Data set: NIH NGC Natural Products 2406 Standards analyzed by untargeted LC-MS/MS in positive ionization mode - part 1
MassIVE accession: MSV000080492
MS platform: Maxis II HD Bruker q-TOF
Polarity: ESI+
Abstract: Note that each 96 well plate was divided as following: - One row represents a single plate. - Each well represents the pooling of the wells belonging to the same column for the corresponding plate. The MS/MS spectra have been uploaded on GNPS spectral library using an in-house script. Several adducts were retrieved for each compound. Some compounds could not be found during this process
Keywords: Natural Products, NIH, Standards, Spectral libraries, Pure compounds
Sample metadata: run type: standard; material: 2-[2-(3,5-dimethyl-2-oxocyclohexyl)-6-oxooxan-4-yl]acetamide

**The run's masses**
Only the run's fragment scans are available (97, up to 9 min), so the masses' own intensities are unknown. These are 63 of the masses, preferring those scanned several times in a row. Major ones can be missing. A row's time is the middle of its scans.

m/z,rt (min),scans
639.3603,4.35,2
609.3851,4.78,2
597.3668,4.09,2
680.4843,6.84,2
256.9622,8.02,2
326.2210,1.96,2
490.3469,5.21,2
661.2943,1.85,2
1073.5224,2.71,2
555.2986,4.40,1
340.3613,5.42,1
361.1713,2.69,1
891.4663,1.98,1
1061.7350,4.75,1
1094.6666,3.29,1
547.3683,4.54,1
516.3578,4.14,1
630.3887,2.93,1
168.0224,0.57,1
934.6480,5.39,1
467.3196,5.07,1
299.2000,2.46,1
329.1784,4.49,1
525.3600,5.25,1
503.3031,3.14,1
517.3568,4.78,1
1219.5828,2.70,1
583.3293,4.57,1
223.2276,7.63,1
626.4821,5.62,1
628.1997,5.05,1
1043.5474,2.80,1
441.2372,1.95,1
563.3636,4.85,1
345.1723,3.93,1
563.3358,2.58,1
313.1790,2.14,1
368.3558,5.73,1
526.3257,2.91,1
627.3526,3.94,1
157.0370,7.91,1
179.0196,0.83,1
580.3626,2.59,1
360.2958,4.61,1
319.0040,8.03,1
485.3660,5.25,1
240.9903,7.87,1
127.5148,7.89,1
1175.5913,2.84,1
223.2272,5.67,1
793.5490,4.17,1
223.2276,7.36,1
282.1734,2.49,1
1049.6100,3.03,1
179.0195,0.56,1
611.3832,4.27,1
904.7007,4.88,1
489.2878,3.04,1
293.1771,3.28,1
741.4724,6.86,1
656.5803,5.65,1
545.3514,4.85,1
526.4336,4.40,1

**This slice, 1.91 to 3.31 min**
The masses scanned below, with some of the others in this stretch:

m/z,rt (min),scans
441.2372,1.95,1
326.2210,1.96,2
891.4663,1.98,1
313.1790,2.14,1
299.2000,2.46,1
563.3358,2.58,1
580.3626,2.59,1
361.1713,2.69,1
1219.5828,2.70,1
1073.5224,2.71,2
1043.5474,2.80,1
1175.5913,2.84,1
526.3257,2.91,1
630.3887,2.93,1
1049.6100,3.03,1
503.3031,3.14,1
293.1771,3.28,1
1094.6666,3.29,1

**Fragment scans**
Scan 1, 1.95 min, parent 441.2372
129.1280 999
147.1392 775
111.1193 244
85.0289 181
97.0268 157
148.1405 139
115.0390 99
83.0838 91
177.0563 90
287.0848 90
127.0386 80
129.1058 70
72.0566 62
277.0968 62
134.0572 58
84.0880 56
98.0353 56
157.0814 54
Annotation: Tentative composition C19H37O11+. Likely class: Fatty Acyls.
Peak formulas, by exact mass:
- m/z 177.0563 C10H9O3+
- m/z 147.1392 C8H19O2+
- m/z 129.1280 C8H17O+
- m/z 127.0386 C6H7O3+
- m/z 115.0390 C5H7O3+
- m/z 97.0268 C5H5O2+
- m/z 85.0289 C4H5O2+
- m/z 83.0838 C6H11+

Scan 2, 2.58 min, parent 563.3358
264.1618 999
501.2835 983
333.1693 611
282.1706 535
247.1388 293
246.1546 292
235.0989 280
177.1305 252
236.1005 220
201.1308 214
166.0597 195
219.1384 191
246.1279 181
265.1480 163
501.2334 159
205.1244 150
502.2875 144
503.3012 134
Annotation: Tentative composition C30H47N2O8+. This scan alone may not settle the call.
Peak formulas, by exact mass:
- m/z 503.3012 C29H43O7+
- m/z 501.2835 C29H41O7+
- m/z 282.1706 C15H24NO4+
- m/z 246.1279 C18H16N+
- m/z 219.1384 C14H19O2+
- m/z 205.1244 C13H17O2+

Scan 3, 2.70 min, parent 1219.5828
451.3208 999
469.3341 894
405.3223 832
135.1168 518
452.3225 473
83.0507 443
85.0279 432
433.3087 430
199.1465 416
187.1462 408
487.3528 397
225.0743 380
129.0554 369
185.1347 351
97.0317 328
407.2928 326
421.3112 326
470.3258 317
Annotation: [M+H-H2O]+ of C58H92O28; a weak lead is Butyroside C, CC1OC(OC2C(O)COC(OC3C(C)OC(OC4C(OC(=O)C56CCC(C)(C)CC5C5=CCC7C8(C)CC(O)C(OC9OC(C(=O)O)C(O)C(O)C9O)C(C)(CO)C8C(O)CC7(C)C5(C)CC6)OCC(O)C4O)C(O)C3O)C2O)C(O)C(O)C1O or something close to it.
Possible structures for C58H92O28 [M+H-H2O]+ (probability):
- Butyroside C, CC1OC(OC2C(O)COC(OC3C(C)OC(OC4C(OC(=O)C56CCC(C)(C)CC5C5=CCC7C8(C)CC(O)C(OC9OC(C(=O)O)C(O)C(O)C9O)C(C)(CO)C8C(O)CC7(C)C5(C)CC6)OCC(O)C4O)C(O)C3O)C2O)C(O)C(O)C1O (45%)
- something else (55%)
Peak formulas, by exact mass:
- m/z 487.3528 C34H47O2+
- m/z 451.3208 C30H43O3+
- m/z 433.3087 C30H41O2+
- m/z 407.2928 C28H39O2+
- m/z 405.3223 C22H45O6+
- m/z 225.0743 C11H13O5+
- m/z 199.1465 C15H19+
- m/z 187.1462 C14H19+
- m/z 185.1347 C14H17+
- m/z 135.1168 C10H15+
- m/z 129.0554 C6H9O3+
- m/z 85.0279 C4H5O2+
- m/z 83.0507 C5H7O+

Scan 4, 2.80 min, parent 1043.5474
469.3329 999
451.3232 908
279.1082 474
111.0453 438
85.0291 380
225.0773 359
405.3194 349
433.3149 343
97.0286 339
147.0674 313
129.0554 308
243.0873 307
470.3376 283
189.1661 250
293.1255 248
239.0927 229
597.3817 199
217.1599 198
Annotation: C52H83O21+; most likely C52H82O21 as [M+H]+. No structure assigned. Likely class: Prenol lipids.
Peak formulas, by exact mass:
- m/z 293.1255 C12H21O8+
- m/z 279.1082 C11H19O8+
- m/z 243.0873 C11H15O6+
- m/z 239.0927 C12H15O5+
- m/z 225.0773 C11H13O5+
- m/z 217.1599 C15H21O+
- m/z 129.0554 C6H9O3+
- m/z 111.0453 C6H7O2+
- m/z 97.0286 C5H5O2+
- m/z 85.0291 C4H5O2+

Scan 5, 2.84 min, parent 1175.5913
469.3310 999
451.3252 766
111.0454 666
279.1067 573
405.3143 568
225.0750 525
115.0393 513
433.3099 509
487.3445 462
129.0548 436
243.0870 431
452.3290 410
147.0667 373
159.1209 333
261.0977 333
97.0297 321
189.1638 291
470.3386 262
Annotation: Tentative composition C57H91O25+. Likely class: Prenol lipids.
Peak formulas, by exact mass:
- m/z 487.3445 C30H47O5+
- m/z 469.3310 C30H45O4+
- m/z 433.3099 C30H41O2+
- m/z 405.3143 C29H41O+
- m/z 279.1067 C11H19O8+
- m/z 261.0977 C11H17O7+
- m/z 243.0870 C11H15O6+
- m/z 225.0750 C11H13O5+
- m/z 189.1638 C14H21+
- m/z 147.0667 C6H11O4+
- m/z 129.0548 C6H9O3+
- m/z 115.0393 C5H7O3+
- m/z 111.0454 C6H7O2+
- m/z 97.0297 C5H5O2+

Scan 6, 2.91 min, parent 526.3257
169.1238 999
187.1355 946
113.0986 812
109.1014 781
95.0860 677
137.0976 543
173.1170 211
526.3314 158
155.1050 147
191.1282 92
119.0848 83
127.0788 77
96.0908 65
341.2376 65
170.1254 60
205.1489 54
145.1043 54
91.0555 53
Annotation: Tentative composition C24H48NO11+.
Peak formulas, by exact mass:
- m/z 191.1282 C9H19O4+
- m/z 173.1170 C9H17O3+
- m/z 169.1238 C10H17O2+
- m/z 155.1050 C9H15O2+
- m/z 137.0976 C9H13O+
- m/z 119.0848 C9H11+
- m/z 109.1014 C8H13+
- m/z 95.0860 C7H11+
- m/z 91.0555 C7H7+

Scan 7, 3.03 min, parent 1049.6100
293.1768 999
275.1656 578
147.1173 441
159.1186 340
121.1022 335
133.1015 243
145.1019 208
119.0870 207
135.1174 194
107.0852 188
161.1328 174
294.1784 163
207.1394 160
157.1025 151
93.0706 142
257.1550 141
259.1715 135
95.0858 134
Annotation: C58H81N8O10+; most likely C29H40N4O5 as [2M+H]+. No structure assigned. This ion alone may not settle the call.
Peak formulas, by exact mass:
- m/z 275.1656 C17H23O3+
- m/z 259.1715 C17H23O2+
- m/z 207.1394 C13H19O2+
- m/z 161.1328 C12H17+
- m/z 159.1186 C12H15+
- m/z 157.1025 C12H13+
- m/z 147.1173 C11H15+
- m/z 145.1019 C11H13+
- m/z 135.1174 C10H15+
- m/z 133.1015 C10H13+
- m/z 121.1022 C9H13+
- m/z 119.0870 C9H11+
- m/z 107.0852 C8H11+
- m/z 95.0858 C7H11+
- m/z 93.0706 C7H9+

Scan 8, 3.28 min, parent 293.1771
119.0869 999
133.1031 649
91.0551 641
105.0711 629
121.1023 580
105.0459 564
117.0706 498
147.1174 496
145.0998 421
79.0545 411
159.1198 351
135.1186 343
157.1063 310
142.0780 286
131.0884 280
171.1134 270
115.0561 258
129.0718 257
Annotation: C17H25O4+; most likely C17H24O4 as [M+H]+. No structure assigned.
Peak formulas, by exact mass:
- m/z 147.1174 C11H15+
- m/z 145.0998 C11H13+
- m/z 135.1186 C10H15+
- m/z 133.1031 C10H13+
- m/z 121.1023 C9H13+
- m/z 119.0869 C9H11+
- m/z 117.0706 C9H9+
- m/z 115.0561 C9H7+
- m/z 105.0711 C8H9+
- m/z 91.0551 C7H7+
- m/z 79.0545 C6H7+

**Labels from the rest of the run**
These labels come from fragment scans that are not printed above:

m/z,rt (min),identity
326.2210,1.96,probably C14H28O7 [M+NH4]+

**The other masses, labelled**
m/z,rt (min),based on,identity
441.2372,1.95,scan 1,tentatively C19H37O11+
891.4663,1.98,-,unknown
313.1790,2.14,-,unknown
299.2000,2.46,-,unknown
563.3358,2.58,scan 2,tentatively C30H47N2O8+
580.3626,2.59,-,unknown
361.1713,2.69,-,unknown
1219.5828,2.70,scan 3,"tentatively Butyroside C or an isomer, C58H92O28 [M+H-H2O]+"
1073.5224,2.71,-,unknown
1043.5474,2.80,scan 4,probably C52H82O21 [M+H]+
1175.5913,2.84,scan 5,tentatively C57H91O25+
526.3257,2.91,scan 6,tentatively C24H48NO11+
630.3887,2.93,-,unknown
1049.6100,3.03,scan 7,probably C29H40N4O5 [2M+H]+
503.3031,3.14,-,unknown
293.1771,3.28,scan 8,probably C17H24O4 [M+H]+
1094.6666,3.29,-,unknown